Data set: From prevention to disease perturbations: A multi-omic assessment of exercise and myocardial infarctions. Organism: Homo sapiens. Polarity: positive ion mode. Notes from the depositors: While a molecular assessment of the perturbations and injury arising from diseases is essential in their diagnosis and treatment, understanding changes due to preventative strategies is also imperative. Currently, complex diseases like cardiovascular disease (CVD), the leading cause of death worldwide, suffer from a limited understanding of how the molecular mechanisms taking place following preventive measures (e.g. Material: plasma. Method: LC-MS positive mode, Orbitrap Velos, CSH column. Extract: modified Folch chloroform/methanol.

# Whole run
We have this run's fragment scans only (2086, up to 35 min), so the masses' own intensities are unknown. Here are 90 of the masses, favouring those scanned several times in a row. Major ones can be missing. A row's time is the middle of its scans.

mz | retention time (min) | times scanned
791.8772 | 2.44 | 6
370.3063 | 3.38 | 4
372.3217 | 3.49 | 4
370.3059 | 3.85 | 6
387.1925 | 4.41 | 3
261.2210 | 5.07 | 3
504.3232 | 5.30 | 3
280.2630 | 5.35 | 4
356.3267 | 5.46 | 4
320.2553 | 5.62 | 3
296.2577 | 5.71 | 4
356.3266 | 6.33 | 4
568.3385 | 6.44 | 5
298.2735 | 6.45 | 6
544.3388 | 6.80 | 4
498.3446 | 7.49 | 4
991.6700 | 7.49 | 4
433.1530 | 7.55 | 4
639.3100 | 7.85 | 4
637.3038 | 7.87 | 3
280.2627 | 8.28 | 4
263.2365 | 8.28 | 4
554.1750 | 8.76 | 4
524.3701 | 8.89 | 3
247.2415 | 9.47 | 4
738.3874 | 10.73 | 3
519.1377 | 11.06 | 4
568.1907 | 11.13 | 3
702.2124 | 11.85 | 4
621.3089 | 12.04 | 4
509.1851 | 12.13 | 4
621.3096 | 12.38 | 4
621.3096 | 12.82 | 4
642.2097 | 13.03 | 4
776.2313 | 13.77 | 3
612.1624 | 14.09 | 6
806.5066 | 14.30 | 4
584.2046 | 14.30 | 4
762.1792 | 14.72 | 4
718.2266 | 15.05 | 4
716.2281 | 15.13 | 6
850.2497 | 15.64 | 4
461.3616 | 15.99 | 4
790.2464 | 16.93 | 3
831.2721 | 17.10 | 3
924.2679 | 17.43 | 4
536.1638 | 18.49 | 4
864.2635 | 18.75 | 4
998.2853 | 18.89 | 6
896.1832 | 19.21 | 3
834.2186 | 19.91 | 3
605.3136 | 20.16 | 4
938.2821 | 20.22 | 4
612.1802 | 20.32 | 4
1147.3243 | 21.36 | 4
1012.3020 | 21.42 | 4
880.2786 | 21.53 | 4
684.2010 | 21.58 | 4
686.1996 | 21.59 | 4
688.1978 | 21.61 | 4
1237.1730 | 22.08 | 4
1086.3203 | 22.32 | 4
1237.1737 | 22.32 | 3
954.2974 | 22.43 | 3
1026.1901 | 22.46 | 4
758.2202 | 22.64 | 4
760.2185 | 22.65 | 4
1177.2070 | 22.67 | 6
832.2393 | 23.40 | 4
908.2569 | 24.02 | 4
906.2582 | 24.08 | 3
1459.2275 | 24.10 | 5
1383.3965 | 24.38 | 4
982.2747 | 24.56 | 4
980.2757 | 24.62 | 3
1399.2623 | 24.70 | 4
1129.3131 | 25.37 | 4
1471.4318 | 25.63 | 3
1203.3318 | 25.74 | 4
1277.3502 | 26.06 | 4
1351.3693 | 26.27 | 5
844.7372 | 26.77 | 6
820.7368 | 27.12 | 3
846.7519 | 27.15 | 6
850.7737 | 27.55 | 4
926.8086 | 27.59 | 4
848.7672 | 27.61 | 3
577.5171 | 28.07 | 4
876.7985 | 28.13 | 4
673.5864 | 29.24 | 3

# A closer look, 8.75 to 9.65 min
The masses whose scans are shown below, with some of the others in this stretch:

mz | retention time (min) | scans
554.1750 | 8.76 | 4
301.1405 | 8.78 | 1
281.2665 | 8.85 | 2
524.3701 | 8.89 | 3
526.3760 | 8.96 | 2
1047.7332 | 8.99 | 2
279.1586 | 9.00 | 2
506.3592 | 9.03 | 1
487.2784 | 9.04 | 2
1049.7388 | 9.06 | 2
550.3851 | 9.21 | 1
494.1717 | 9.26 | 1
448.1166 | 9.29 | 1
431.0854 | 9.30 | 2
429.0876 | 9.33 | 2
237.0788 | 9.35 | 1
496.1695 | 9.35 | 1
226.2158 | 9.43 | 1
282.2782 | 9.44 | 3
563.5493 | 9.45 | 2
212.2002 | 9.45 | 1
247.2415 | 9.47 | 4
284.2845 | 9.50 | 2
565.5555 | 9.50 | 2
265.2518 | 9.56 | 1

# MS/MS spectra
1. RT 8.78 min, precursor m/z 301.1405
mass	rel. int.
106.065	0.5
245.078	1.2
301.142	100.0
[M+Na]+ of C16H22O4; a weak lead is 2-O-butan-2-yl 1-O-butyl benzene-1,2-dicarboxylate, CCCCOC(=O)c1ccccc1C(=O)OC(C)CC or something close to it. This ion alone may not settle the call.
Peaks:
- m/z 245.078 C12H14NaO4+
- m/z 301.142 C16H22NaO4+ (precursor)

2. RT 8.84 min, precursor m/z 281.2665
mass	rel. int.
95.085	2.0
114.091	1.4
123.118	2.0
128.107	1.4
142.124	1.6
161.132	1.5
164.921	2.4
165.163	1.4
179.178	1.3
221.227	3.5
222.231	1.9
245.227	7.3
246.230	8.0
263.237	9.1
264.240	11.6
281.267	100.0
The ion is C18H34NO+. What was isolated is the M+1 isotope of that ion.

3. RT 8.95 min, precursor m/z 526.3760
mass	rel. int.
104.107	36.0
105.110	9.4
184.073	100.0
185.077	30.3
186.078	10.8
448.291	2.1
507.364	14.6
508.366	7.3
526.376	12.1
The ion is C26H55NO7P+. What was isolated is the M+2 isotope of that ion.

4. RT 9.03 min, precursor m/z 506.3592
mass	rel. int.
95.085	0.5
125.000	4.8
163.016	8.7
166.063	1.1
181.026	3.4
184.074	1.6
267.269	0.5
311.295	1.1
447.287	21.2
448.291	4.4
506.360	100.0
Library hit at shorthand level: LPC O-18:2 | C26H52NO6P | [M+H]+. The chain is known only by its carbons and double bonds.
Peaks:
- m/z 125.000 C2H6O4P+
- m/z 163.016 C5H8O4P+
- m/z 181.026 C5H10O5P+
- m/z 184.074 C5H15NO4P+
- m/z 447.287 C23H44O6P+
- m/z 506.360 C26H53NO6P+ (precursor)

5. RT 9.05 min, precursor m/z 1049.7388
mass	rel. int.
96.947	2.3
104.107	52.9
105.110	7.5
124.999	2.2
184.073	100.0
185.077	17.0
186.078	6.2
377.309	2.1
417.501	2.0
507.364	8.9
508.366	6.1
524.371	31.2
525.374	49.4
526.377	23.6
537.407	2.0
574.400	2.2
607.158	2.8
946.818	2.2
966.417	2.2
Best ion formula, uncertain: C52H109N2O14P2+. What was isolated is the M+2 isotope of that ion.

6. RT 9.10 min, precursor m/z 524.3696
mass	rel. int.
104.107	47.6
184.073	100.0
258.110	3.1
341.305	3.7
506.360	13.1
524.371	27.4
Lipid: LPC 18:0 (C26H54NO7P, [M+H]+). Branching and the place of the chain on the backbone are not determined.
Peaks:
- m/z 104.107 C5H14NO+
- m/z 184.073 C5H15NO4P+
- m/z 506.360 C26H53NO6P+
- m/z 524.371 C26H55NO7P+ (precursor)

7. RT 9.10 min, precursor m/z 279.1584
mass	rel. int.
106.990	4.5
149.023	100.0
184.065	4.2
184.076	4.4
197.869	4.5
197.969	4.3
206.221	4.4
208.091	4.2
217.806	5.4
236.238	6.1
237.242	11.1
Likely formula C16H22O4 ([M+H]+, ion C16H23O4+). Class: Benzene and substituted derivatives.
Peaks:
- m/z 149.023 C8H5O3+
Chance of each structure for C16H22O4 [M+H]+:
- Diisobutyl phthalate, CC(C)COC(=O)c1ccccc1C(=O)OCC(C)C, p=29%
- Octyl hydrogen phthalate, CCCCCCCCOC(=O)c1ccccc1C(=O)O, p=6%
- Dibutyl phthalate, CCCCOC(=O)c1ccccc1C(=O)OCCCC, p=6%
- something else, p=59%

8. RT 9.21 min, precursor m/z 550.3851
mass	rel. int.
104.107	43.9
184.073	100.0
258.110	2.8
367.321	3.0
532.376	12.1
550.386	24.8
lysophosphatidylcholine; LPC 20:1; C28H56NO7P; [M+H]+.
Peaks:
- m/z 104.107 C5H14NO+
- m/z 184.073 C5H15NO4P+
- m/z 532.376 C28H55NO6P+
- m/z 550.386 C28H57NO7P+ (precursor)

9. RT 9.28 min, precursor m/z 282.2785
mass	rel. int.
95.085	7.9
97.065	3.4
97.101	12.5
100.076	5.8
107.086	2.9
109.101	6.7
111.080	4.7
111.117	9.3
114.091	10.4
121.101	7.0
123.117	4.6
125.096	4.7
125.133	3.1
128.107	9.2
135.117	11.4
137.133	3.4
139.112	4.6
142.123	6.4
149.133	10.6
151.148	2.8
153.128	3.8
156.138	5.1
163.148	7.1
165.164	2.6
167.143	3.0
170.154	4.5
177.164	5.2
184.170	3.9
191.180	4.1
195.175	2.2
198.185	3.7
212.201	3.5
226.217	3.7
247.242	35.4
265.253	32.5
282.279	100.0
C18H35NO, seen as [M+H]+: FA 18:1 amide.
Peaks:
- m/z 95.085 C7H11+
- m/z 97.065 C6H9O+
- m/z 97.101 C7H13+
- m/z 100.076 C5H10NO+
- m/z 107.086 C8H11+
- m/z 109.101 C8H13+
- m/z 111.080 C7H11O+
- m/z 111.117 C8H15+
- m/z 114.091 C6H12NO+
- m/z 121.101 C9H13+
- m/z 123.117 C9H15+
- m/z 125.096 C8H13O+
- m/z 125.133 C9H17+
- m/z 128.107 C7H14NO+
- m/z 135.117 C10H15+
- m/z 137.133 C10H17+
- m/z 139.112 C9H15O+
- m/z 142.123 C8H16NO+
- m/z 149.133 C11H17+
- m/z 151.148 C11H19+
- m/z 153.128 C10H17O+
- m/z 156.138 C9H18NO+
- m/z 165.164 C12H21+
- m/z 167.143 C11H19O+
- m/z 170.154 C10H20NO+
- m/z 184.170 C11H22NO+
- m/z 195.175 C13H23O+
- m/z 198.185 C12H24NO+
- m/z 212.201 C13H26NO+
- m/z 226.217 C14H28NO+
- m/z 247.242 C18H31+
- m/z 265.253 C18H33O+
- m/z 282.279 C18H36NO+ (precursor)

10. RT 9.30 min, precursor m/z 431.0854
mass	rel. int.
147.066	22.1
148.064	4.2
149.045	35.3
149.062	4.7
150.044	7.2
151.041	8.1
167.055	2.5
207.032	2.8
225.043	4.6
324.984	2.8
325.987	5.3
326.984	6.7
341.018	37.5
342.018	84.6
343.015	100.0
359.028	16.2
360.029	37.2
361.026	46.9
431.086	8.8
Likely metal adduct ion.

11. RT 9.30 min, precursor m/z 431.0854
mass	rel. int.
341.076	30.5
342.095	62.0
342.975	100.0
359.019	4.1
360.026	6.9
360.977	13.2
Tentative formulas, best first: C15H19N4O9S+ 0.56. Top candidate: [M+H]+ of C15H18N4O9S.

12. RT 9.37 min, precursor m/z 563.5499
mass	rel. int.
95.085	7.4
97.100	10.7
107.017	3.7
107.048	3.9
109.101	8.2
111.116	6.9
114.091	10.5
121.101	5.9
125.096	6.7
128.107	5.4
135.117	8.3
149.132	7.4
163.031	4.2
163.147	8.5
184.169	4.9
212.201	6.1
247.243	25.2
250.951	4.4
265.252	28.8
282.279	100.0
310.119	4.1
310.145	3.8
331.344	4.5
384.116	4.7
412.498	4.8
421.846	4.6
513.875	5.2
The ion is C36H71N2O2+. Class: Fatty Acyls.
Peaks:
- m/z 95.085 C7H11+
- m/z 97.100 C7H13+
- m/z 109.101 C8H13+
- m/z 111.116 C8H15+
- m/z 114.091 C6H12NO+
- m/z 121.101 C9H13+
- m/z 125.096 C8H13O+
- m/z 128.107 C7H14NO+
- m/z 135.117 C10H15+
- m/z 149.132 C11H17+
- m/z 163.147 C12H19+
- m/z 184.169 C11H22NO+
- m/z 212.201 C13H26NO+
- m/z 247.243 C18H31+
- m/z 265.252 C18H33O+
- m/z 282.279 C18H36NO+

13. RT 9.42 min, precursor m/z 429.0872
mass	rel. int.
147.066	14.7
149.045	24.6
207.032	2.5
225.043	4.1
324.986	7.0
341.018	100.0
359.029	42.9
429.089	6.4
Likely siloxane background ion.

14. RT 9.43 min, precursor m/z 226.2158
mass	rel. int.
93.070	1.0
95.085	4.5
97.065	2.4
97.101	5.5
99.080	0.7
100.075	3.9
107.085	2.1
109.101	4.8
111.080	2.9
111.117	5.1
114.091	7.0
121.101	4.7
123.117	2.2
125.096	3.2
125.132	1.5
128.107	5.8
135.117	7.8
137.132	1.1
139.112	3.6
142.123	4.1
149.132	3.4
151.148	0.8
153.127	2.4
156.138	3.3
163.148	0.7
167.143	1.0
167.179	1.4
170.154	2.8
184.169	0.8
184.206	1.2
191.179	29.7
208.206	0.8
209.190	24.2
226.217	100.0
The ion is C14H28NO+. Class: Fatty Acyls.
Peaks:
- m/z 95.085 C7H11+
- m/z 97.065 C6H9O+
- m/z 97.101 C7H13+
- m/z 100.075 C5H10NO+
- m/z 107.085 C8H11+
- m/z 109.101 C8H13+
- m/z 111.080 C7H11O+
- m/z 111.117 C8H15+
- m/z 114.091 C6H12NO+
- m/z 121.101 C9H13+
- m/z 123.117 C9H15+
- m/z 125.096 C8H13O+
- m/z 125.132 C9H17+
- m/z 128.107 C7H14NO+
- m/z 139.112 C9H15O+
- m/z 142.123 C8H16NO+
- m/z 149.132 C11H17+
- m/z 153.127 C10H17O+
- m/z 156.138 C9H18NO+
- m/z 167.179 C12H23+
- m/z 170.154 C10H20NO+
- m/z 191.179 C14H23+
- m/z 209.190 C14H25O+
- m/z 226.217 C14H28NO+ (precursor)

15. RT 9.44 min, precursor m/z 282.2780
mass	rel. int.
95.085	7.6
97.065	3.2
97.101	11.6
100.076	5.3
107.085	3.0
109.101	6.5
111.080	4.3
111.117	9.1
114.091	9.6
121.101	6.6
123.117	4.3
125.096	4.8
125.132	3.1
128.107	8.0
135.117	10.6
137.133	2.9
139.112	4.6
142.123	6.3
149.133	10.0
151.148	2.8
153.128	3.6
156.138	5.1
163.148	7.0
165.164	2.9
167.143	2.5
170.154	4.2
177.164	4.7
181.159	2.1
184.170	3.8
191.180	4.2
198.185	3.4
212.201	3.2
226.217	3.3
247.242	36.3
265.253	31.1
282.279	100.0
The ion is C18H36NO+. Class: Fatty Acyls.
Peaks:
- m/z 95.085 C7H11+
- m/z 97.065 C6H9O+
- m/z 97.101 C7H13+
- m/z 100.076 C5H10NO+
- m/z 107.085 C8H11+
- m/z 109.101 C8H13+
- m/z 111.080 C7H11O+
- m/z 111.117 C8H15+
- m/z 114.091 C6H12NO+
- m/z 121.101 C9H13+
- m/z 123.117 C9H15+
- m/z 125.096 C8H13O+
- m/z 125.132 C9H17+
- m/z 128.107 C7H14NO+
- m/z 135.117 C10H15+
- m/z 137.133 C10H17+
- m/z 139.112 C9H15O+
- m/z 142.123 C8H16NO+
- m/z 149.133 C11H17+
- m/z 151.148 C11H19+
- m/z 153.128 C10H17O+
- m/z 156.138 C9H18NO+
- m/z 165.164 C12H21+
- m/z 167.143 C11H19O+
- m/z 170.154 C10H20NO+
- m/z 181.159 C12H21O+
- m/z 184.170 C11H22NO+
- m/z 198.185 C12H24NO+
- m/z 212.201 C13H26NO+
- m/z 226.217 C14H28NO+
- m/z 247.242 C18H31+
- m/z 265.253 C18H33O+
- m/z 282.279 C18H36NO+ (precursor)

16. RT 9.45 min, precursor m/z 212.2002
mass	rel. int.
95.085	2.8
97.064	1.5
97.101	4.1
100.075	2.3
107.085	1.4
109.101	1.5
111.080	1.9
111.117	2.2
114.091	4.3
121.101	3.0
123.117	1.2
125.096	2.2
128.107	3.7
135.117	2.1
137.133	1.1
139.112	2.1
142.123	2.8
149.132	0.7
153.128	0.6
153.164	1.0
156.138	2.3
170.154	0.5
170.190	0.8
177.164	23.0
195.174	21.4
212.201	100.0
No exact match. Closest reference: delta-Tridecalactone, CCCCCCCCC1CCCC(=O)O1 ([M+H]+ 213.1849), shifted by -0.9840 (+HN -O). That gives C13H25NO ([M+H]+). Probably O replaced by NH (such as acid to amide); the site is not known. The link is tentative.
Peaks:
- m/z 95.085 C7H11+
- m/z 97.101 C7H13+
- m/z 100.075 C5H10NO+
- m/z 107.085 C8H11+
- m/z 109.101 C8H13+
- m/z 111.117 C8H15+
- m/z 114.091 C6H12NO+
- m/z 123.117 C9H15+
- m/z 125.096 C8H13O+
- m/z 128.107 C7H14NO+
- m/z 135.117 C10H15+
- m/z 137.133 C10H17+
- m/z 139.112 C9H15O+
- m/z 142.123 C8H16NO+
- m/z 149.132 C11H17+
- m/z 153.128 C10H17O+
- m/z 156.138 C9H18NO+
- m/z 170.154 C10H20NO+
- m/z 177.164 C13H21+
- m/z 195.174 C13H23O+
- m/z 212.201 C13H26NO+ (precursor)

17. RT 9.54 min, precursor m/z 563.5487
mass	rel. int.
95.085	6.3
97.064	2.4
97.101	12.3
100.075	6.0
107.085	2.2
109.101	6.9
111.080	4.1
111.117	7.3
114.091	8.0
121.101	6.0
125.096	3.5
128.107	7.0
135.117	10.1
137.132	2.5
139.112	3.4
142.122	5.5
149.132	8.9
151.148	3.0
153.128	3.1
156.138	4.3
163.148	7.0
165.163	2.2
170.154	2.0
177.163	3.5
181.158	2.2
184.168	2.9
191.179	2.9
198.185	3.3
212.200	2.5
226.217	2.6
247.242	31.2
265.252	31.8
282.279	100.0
The ion is C36H71N2O2+. Class: Fatty Acyls.
Peaks:
- m/z 95.085 C7H11+
- m/z 97.101 C7H13+
- m/z 100.075 C5H10NO+
- m/z 109.101 C8H13+
- m/z 111.080 C7H11O+
- m/z 111.117 C8H15+
- m/z 114.091 C6H12NO+
- m/z 121.101 C9H13+
- m/z 128.107 C7H14NO+
- m/z 135.117 C10H15+
- m/z 142.122 C8H16NO+
- m/z 149.132 C11H17+
- m/z 156.138 C9H18NO+
- m/z 163.148 C12H19+
- m/z 247.242 C18H31+
- m/z 265.252 C18H33O+
- m/z 282.279 C18H36NO+

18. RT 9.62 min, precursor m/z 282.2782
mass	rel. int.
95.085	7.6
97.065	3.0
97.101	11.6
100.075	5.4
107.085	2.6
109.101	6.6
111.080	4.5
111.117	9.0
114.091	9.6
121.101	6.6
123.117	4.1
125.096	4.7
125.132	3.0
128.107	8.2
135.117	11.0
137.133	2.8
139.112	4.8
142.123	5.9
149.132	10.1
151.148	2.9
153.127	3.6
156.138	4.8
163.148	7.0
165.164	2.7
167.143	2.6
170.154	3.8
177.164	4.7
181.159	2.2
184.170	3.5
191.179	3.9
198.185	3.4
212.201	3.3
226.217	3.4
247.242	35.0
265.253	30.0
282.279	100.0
A weak lead: FA 18:1 amide, C18H35NO, [M+H]+.
Peaks:
- m/z 95.085 C7H11+
- m/z 97.065 C6H9O+
- m/z 97.101 C7H13+
- m/z 100.075 C5H10NO+
- m/z 107.085 C8H11+
- m/z 109.101 C8H13+
- m/z 111.080 C7H11O+
- m/z 111.117 C8H15+
- m/z 114.091 C6H12NO+
- m/z 121.101 C9H13+
- m/z 123.117 C9H15+
- m/z 125.096 C8H13O+
- m/z 125.132 C9H17+
- m/z 128.107 C7H14NO+
- m/z 135.117 C10H15+
- m/z 137.133 C10H17+
- m/z 139.112 C9H15O+
- m/z 142.123 C8H16NO+
- m/z 149.132 C11H17+
- m/z 151.148 C11H19+
- m/z 153.127 C10H17O+
- m/z 156.138 C9H18NO+
- m/z 165.164 C12H21+
- m/z 167.143 C11H19O+
- m/z 170.154 C10H20NO+
- m/z 181.159 C12H21O+
- m/z 184.170 C11H22NO+
- m/z 198.185 C12H24NO+
- m/z 212.201 C13H26NO+
- m/z 226.217 C14H28NO+
- m/z 247.242 C18H31+
- m/z 265.253 C18H33O+
- m/z 282.279 C18H36NO+ (precursor)

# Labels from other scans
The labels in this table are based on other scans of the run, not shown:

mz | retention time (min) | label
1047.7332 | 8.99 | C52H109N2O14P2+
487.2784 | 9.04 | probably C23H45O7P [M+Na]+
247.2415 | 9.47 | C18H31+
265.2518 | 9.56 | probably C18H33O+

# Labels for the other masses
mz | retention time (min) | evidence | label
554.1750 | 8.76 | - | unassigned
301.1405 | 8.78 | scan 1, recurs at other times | tentatively 2-O-butan-2-yl 1-O-butyl benzene-1,2-dicarboxylate or an isomer, C16H22O4 [M+Na]+, usually a lab contaminant (perhaps background, or a peak's tail)
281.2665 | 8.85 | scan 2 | perhaps an isotope peak of C18H34NO+
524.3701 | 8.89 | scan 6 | LPC 18:0, C26H54NO7P [M+H]+
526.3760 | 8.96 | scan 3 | perhaps an isotope peak of C26H55NO7P+
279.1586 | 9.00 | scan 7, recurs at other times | probably C16H22O4 [M+H]+ (perhaps background, or a peak's tail)
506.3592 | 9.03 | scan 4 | putatively LPC O-18:2, C26H52NO6P [M+H]+
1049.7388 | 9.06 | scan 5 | perhaps an isotope peak of C52H109N2O14P2+
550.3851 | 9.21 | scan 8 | LPC 20:1, C28H56NO7P [M+H]+
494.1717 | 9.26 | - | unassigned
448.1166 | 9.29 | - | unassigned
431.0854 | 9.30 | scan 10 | probably a metal adduct ion
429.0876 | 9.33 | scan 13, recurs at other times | probably a siloxane background ion (perhaps background, or a peak's tail)
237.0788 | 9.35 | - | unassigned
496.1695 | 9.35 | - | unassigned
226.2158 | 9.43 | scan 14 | C14H28NO+
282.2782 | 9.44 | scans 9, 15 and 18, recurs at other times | putatively FA 18:1 amide, C18H35NO [M+H]+, usually a lab contaminant (perhaps background, or a peak's tail)
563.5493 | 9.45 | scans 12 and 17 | C36H71N2O2+
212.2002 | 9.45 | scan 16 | probably C13H25NO [M+H]+
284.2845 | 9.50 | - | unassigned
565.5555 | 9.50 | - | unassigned